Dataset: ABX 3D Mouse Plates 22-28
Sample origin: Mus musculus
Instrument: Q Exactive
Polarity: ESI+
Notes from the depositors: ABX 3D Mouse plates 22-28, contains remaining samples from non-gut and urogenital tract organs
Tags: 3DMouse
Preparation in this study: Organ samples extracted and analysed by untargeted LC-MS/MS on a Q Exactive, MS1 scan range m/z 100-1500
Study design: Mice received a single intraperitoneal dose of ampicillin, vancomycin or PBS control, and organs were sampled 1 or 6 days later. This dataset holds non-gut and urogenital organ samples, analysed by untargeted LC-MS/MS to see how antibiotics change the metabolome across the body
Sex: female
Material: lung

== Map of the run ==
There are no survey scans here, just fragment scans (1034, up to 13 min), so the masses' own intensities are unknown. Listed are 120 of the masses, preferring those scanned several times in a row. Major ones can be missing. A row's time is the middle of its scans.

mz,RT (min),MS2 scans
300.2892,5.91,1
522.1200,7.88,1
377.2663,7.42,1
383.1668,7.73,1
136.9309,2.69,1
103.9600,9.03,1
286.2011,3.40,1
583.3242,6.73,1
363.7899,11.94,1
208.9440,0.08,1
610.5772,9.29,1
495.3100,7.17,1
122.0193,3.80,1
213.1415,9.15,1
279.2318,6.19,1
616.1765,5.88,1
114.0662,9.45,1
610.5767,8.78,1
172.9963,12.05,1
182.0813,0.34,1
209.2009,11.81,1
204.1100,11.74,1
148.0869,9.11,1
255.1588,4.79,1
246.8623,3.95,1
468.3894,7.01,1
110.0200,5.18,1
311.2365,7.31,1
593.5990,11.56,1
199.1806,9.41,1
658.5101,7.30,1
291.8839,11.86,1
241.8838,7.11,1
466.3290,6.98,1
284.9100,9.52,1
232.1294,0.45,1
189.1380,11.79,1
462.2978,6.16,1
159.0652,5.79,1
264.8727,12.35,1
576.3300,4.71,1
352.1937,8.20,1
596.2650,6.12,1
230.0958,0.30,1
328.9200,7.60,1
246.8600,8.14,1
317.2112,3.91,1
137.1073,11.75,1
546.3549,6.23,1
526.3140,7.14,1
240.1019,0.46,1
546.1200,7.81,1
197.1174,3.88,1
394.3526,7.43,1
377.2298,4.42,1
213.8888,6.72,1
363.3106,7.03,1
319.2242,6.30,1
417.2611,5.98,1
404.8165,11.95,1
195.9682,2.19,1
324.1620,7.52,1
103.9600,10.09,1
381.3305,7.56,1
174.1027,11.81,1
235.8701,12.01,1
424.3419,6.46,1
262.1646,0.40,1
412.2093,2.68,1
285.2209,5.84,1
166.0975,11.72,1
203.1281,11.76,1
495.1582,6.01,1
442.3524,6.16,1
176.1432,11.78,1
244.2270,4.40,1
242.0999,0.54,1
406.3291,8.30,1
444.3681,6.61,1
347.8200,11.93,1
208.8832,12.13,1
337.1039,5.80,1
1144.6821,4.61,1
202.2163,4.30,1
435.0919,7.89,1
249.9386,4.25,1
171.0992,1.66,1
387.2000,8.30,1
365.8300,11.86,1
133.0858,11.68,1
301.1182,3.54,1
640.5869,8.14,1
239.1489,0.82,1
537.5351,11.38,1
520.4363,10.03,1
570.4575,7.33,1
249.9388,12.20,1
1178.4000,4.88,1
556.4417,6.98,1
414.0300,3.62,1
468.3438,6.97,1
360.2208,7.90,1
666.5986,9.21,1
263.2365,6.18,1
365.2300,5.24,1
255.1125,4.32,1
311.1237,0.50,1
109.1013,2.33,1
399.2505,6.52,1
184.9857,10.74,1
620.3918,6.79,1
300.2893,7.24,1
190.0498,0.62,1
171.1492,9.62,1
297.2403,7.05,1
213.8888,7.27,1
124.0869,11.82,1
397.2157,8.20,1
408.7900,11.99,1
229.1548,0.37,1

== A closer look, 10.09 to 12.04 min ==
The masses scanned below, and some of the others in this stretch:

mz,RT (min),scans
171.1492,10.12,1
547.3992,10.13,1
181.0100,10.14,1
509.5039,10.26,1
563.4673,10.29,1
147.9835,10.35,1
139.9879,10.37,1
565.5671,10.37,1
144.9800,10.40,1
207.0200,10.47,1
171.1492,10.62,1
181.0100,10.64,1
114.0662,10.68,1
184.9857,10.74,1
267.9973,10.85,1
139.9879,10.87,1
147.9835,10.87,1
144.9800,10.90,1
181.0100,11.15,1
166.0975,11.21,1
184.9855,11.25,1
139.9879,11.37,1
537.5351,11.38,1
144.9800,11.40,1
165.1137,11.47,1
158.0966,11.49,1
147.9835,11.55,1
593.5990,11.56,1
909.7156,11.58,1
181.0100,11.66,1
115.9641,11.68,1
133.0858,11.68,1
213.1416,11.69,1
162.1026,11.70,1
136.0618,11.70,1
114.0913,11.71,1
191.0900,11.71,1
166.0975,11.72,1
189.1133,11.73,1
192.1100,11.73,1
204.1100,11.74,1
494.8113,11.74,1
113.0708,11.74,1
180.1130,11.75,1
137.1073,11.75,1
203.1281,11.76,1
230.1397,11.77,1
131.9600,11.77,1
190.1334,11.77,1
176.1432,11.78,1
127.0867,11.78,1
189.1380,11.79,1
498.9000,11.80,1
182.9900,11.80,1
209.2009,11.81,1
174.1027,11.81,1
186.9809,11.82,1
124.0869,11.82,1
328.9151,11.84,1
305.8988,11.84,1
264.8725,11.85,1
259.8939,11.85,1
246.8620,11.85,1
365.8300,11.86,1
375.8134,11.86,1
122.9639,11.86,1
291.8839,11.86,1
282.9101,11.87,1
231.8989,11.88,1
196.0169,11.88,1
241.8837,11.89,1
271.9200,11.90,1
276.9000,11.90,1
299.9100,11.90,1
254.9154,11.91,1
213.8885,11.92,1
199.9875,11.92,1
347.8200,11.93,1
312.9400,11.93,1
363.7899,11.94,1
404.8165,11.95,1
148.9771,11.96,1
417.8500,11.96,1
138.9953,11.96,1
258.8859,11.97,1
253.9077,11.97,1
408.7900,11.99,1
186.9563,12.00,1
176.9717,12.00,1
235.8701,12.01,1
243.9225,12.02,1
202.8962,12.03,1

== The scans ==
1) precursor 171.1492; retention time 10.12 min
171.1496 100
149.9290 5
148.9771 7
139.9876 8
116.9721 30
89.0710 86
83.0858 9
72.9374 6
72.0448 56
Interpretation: Tentatively 3-Cyclohexyl-1,1-dimethylurea, CN(C)C(=O)NC1CCCCC1 (C9H18N2O, [M+H]+).
Structure candidates for C9H18N2O [M+H]+, most likely first: 3-Cyclohexyl-1,1-dimethylurea, CN(C)C(=O)NC1CCCCC1: 58%; none of these: 42%
Assigned peaks: m/z 72.0448 C3H6NO+; m/z 83.0858 C6H11+; m/z 89.0710 C3H9N2O+; m/z 171.1496 precursor

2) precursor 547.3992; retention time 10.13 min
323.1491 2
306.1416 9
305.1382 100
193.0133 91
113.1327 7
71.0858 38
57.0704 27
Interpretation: Likely formula C33H54O6 ([M+H]+, ion C33H55O6+). Likely class: Benzene and substituted derivatives.
Assigned peaks: m/z 57.0704 C4H9+; m/z 71.0858 C5H11+; m/z 113.1327 C8H17+; m/z 193.0133 C9H5O5+; m/z 305.1382 C17H21O5+

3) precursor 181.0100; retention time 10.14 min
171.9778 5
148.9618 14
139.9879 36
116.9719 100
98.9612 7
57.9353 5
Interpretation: Reads as inorganic or metal-containing ion.

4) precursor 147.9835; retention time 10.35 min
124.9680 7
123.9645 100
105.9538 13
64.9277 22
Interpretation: Reads as inorganic or metal-containing ion.

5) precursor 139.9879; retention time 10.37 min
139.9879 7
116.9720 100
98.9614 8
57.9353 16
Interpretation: Reads as inorganic or metal-containing ion.

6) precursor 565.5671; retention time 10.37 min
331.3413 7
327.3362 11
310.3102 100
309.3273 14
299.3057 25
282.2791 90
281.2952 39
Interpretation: [M+H]+ of C36H72N2O2; probably N-[2-(hexadecanoylamino)ethyl]octadecanamide, CCCCCCCCCCCCCCCCCC(=O)NCCNC(=O)CCCCCCCCCCCCCCC or a near isomer. Likely class: Fatty Acyls.
Assigned peaks: m/z 281.2952 C18H37N2+; m/z 282.2791 C18H36NO+; m/z 299.3057 C18H39N2O+; m/z 309.3273 C20H41N2+; m/z 310.3102 C20H40NO+; m/z 327.3362 C20H43N2O+

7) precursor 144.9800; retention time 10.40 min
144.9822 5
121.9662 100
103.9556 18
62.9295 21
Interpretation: Reads as inorganic or metal-containing ion. A better scan would help confirm this.

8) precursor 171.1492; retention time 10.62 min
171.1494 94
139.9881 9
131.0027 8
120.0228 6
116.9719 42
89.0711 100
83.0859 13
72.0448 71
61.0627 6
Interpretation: Tentatively 3-Cyclohexyl-1,1-dimethylurea, CN(C)C(=O)NC1CCCCC1 (C9H18N2O, [M+H]+).
Structure candidates for C9H18N2O [M+H]+, most likely first: 3-Cyclohexyl-1,1-dimethylurea, CN(C)C(=O)NC1CCCCC1: 57%; none of these: 43%
Assigned peaks: m/z 72.0448 C3H6NO+; m/z 83.0859 C6H11+; m/z 89.0711 C3H9N2O+; m/z 171.1494 precursor

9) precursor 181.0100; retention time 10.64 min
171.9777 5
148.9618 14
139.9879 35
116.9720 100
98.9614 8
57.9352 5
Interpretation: Reads as inorganic or metal-containing ion.

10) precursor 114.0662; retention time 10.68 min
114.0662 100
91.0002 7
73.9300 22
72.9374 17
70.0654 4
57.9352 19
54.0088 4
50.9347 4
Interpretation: Tentative composition C4H8N3O+. A better scan would help confirm this.

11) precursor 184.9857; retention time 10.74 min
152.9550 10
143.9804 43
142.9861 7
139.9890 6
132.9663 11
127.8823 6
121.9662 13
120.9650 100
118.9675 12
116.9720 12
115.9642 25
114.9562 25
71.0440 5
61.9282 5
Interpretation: Reads as inorganic or metal-containing ion.

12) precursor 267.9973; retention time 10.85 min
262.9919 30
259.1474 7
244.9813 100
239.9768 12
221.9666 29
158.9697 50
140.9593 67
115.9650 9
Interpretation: Reads as inorganic or metal-containing ion.

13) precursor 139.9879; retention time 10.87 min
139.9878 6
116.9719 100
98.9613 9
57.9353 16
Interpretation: Reads as inorganic or metal-containing ion.

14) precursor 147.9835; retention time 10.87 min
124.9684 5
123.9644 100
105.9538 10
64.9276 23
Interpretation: Reads as inorganic or metal-containing ion.

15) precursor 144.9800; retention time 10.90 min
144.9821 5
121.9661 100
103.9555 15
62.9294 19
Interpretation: Reads as inorganic or metal-containing ion. A better scan would help confirm this.

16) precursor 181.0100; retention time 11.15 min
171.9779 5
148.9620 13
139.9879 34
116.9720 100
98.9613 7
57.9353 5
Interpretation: Reads as inorganic or metal-containing ion.

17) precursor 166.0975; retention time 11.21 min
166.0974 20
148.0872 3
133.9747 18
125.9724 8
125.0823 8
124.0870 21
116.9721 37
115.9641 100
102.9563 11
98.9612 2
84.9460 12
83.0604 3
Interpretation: Composition C8H12N3O+; not identified further. A better scan would help confirm this. Some main peaks are unassigned, so the spectrum may be mixed.

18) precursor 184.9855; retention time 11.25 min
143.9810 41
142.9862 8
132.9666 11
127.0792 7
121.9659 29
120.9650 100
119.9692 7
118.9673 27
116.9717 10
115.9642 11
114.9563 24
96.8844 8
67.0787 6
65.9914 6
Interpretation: Reads as inorganic or metal-containing ion.

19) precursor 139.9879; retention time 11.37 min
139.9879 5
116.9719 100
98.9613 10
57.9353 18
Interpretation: Reads as inorganic or metal-containing ion.

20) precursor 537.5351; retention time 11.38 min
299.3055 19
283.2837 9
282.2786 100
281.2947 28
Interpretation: Tentatively N-[2-(hexadecanoylamino)ethyl]hexadecanamide, CCCCCCCCCCCCCCCC(=O)NCCNC(=O)CCCCCCCCCCCCCCC or a related isomer (C34H68N2O2, [M+H]+). Likely class: Fatty Acyls.
Assigned peaks: m/z 281.2947 C18H37N2+; m/z 282.2786 C18H36NO+; m/z 299.3055 C18H39N2O+

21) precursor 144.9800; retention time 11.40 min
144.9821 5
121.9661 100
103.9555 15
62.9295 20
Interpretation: Reads as inorganic or metal-containing ion. A better scan would help confirm this.

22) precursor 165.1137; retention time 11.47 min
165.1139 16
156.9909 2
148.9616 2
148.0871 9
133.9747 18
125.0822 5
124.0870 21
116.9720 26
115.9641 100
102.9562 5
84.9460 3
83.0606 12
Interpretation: Tentative composition C8H13N4+. A better scan would help confirm this. Some main peaks are unassigned, so the spectrum may be mixed.

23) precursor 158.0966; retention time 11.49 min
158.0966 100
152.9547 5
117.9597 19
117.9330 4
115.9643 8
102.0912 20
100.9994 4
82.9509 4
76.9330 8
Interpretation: Reads as inorganic or metal-containing ion. A better scan would help confirm this.

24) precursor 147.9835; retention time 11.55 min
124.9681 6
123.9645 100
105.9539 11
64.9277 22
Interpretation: Reads as inorganic or metal-containing ion.

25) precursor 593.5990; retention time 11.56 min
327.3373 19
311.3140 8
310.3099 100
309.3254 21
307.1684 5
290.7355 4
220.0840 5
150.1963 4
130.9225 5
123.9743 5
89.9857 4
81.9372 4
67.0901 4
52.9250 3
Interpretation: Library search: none. Candidate ion formulas, none certain: C38H77N2O2+, score 0.59. The first would be C38H76N2O2 as [M+H]+. Under C38H77N2O2+: peaks explained: 327.3373 C20H43N2O+, 310.3099 C20H40NO+, 309.3254 C20H41N2+.

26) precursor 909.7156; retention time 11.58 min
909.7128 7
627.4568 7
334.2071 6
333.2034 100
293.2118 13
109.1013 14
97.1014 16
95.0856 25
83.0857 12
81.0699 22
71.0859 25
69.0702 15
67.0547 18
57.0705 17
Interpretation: Tentative composition C55H98NaO8+.
Assigned peaks: m/z 57.0705 C4H9+; m/z 67.0547 C5H7+; m/z 69.0702 C5H9+; m/z 71.0859 C5H11+; m/z 81.0699 C6H9+; m/z 83.0857 C6H11+; m/z 95.0856 C7H11+; m/z 97.1014 C7H13+; m/z 109.1013 C8H13+; m/z 293.2118 C18H29O3+; m/z 333.2034 C18H30NaO4+; m/z 909.7128 precursor

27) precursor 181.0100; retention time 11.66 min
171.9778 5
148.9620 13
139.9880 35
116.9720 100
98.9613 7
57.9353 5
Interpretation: Reads as inorganic or metal-containing ion.

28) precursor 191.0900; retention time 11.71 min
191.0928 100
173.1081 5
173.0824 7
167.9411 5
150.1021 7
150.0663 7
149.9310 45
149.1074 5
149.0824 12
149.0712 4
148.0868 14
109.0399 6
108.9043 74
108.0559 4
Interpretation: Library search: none. No formula scored well. By mass alone: 149.0824 C7H9N4+, 109.0399 C5H5N2O+.

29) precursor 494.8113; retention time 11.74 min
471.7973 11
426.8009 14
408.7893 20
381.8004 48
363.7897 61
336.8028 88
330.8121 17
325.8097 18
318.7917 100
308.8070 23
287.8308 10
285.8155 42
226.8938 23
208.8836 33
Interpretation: Reads as inorganic or metal-containing ion.

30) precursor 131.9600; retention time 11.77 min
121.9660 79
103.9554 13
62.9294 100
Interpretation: Reads as inorganic or metal-containing ion.

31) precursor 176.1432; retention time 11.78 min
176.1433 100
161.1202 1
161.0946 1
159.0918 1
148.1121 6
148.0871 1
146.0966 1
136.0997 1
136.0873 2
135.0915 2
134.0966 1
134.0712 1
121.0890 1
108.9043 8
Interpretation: Tentative composition C12H18N+. This spectrum alone may not be enough to confirm it.

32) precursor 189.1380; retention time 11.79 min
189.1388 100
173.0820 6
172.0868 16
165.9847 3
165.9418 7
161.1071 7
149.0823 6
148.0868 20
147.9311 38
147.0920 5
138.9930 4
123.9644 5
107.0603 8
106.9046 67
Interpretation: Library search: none. No formula scored well. Precursor loses C2H4 to 161.1071. By mass alone: 161.1071 C10H13N2+, 147.0920 C9H11N2+, 107.0603 C6H7N2+.

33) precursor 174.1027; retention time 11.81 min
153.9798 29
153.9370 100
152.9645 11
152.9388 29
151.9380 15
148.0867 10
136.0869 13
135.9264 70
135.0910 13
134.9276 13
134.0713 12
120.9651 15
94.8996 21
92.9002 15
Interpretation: Tentative composition C10H12N3+. May be an in-source fragment. Some main peaks are unassigned, so the spectrum may be mixed.

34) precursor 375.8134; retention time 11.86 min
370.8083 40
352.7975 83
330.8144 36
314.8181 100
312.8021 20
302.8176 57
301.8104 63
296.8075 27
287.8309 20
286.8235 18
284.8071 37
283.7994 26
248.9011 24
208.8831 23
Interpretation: Reads as inorganic or metal-containing ion.

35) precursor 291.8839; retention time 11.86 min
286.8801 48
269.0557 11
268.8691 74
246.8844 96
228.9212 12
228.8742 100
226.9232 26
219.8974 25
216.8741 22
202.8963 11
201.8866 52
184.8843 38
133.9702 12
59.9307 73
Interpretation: Reads as inorganic or metal-containing ion.

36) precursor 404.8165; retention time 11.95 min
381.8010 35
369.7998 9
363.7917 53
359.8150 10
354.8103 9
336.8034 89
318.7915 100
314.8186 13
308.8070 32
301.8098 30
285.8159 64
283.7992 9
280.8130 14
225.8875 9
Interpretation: Reads as inorganic or metal-containing ion.

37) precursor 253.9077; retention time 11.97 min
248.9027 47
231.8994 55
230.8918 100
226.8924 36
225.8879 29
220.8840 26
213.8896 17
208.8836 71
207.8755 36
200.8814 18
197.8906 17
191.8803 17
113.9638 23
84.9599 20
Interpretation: Reads as inorganic or metal-containing ion.

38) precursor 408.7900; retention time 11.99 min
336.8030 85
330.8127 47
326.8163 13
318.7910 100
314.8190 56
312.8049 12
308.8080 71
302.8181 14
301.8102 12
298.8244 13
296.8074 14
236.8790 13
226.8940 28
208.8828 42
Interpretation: Reads as inorganic or metal-containing ion.

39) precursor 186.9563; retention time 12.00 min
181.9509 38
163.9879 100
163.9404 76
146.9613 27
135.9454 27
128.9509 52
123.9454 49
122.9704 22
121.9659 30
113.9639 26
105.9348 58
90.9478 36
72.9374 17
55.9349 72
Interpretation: Reads as inorganic or metal-containing ion.

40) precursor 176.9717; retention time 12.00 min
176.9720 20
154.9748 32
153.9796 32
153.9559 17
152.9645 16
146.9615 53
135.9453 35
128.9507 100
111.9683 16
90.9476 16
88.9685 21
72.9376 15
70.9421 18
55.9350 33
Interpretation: Reads as inorganic or metal-containing ion.

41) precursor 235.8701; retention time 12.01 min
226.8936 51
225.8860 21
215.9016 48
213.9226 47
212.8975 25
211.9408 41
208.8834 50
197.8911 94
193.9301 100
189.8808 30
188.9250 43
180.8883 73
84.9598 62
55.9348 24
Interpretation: Reads as inorganic or metal-containing ion.

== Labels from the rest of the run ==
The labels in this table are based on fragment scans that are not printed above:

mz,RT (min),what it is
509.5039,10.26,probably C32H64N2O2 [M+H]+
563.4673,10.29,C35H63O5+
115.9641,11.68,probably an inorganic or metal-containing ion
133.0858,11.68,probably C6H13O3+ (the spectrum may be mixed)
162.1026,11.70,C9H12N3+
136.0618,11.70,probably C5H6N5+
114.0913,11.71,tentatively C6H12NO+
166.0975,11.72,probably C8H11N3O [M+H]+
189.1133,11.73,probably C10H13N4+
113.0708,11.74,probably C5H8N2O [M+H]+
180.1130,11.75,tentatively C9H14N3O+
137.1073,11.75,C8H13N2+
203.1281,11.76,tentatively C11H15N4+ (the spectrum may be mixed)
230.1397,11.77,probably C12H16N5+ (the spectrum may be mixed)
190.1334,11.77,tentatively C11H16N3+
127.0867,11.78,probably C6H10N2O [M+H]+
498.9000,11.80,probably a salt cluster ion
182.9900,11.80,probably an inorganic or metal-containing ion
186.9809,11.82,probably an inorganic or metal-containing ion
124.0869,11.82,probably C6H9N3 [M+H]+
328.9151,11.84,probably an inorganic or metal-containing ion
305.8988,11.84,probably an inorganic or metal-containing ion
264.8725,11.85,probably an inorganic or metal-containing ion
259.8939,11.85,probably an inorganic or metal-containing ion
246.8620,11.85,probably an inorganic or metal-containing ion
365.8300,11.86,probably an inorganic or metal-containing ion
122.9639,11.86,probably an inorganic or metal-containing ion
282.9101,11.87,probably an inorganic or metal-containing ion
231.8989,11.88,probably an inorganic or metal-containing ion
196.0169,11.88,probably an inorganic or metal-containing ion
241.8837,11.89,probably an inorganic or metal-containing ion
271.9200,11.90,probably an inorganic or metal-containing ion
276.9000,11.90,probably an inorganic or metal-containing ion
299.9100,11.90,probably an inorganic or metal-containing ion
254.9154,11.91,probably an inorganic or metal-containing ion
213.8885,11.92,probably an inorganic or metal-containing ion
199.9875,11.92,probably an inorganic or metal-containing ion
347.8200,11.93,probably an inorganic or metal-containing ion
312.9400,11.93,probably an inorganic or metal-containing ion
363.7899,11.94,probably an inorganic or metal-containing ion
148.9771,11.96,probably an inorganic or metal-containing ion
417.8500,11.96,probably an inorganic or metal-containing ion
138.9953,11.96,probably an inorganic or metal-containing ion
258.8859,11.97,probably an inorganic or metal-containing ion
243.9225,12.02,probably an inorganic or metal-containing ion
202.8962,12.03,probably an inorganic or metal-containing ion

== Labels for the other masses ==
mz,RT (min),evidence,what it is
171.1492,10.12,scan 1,"tentatively 3-Cyclohexyl-1,1-dimethylurea, C9H18N2O [M+H]+"
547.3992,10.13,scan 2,probably C33H54O6 [M+H]+
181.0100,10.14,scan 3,probably an inorganic or metal-containing ion
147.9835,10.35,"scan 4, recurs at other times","probably an inorganic or metal-containing ion (perhaps background, or a peak's tail)"
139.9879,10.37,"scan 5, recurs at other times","probably an inorganic or metal-containing ion (perhaps background, or a peak's tail)"
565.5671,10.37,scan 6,"likely N-[2-(hexadecanoylamino)ethyl]octadecanamide or an isomer, C36H72N2O2 [M+H]+, usually a lab contaminant"
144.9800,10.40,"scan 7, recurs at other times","probably an inorganic or metal-containing ion (perhaps background, or a peak's tail)"
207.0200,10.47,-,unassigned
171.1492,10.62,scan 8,"tentatively 3-Cyclohexyl-1,1-dimethylurea, C9H18N2O [M+H]+"
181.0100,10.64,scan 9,probably an inorganic or metal-containing ion
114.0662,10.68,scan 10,tentatively C4H8N3O+
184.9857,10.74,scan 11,probably an inorganic or metal-containing ion
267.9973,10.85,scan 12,probably an inorganic or metal-containing ion
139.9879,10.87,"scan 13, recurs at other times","probably an inorganic or metal-containing ion (perhaps background, or a peak's tail)"
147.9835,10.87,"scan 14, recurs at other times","probably an inorganic or metal-containing ion (perhaps background, or a peak's tail)"
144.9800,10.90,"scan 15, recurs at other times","probably an inorganic or metal-containing ion (perhaps background, or a peak's tail)"
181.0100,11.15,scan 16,probably an inorganic or metal-containing ion
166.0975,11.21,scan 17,probably C8H12N3O+ (the spectrum may be mixed)
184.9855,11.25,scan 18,probably an inorganic or metal-containing ion
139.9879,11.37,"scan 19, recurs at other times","probably an inorganic or metal-containing ion (perhaps background, or a peak's tail)"
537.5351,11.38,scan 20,"tentatively N-[2-(hexadecanoylamino)ethyl]hexadecanamide or an isomer, C34H68N2O2 [M+H]+, usually a lab contaminant"
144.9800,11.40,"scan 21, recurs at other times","probably an inorganic or metal-containing ion (perhaps background, or a peak's tail)"
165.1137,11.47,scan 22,tentatively C8H13N4+ (the spectrum may be mixed)
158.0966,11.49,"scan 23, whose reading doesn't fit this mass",unassigned
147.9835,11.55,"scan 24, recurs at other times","probably an inorganic or metal-containing ion (perhaps background, or a peak's tail)"
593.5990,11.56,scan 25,unassigned
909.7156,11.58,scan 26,tentatively C55H98NaO8+
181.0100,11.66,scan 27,probably an inorganic or metal-containing ion
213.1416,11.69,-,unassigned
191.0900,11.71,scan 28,unassigned
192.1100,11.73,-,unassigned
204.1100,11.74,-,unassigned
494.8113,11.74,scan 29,probably an inorganic or metal-containing ion
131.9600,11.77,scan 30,probably an inorganic or metal-containing ion
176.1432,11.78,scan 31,tentatively C12H18N+
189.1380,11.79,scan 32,unassigned
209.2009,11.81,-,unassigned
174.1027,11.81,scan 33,tentatively C10H12N3+ (the spectrum may be mixed)
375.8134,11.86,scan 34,probably an inorganic or metal-containing ion
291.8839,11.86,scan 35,probably an inorganic or metal-containing ion
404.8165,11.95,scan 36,probably an inorganic or metal-containing ion
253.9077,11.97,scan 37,probably an inorganic or metal-containing ion
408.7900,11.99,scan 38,probably an inorganic or metal-containing ion
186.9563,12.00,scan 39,probably an inorganic or metal-containing ion
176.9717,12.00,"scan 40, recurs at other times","probably an inorganic or metal-containing ion (perhaps background, or a peak's tail)"
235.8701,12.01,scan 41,probably an inorganic or metal-containing ion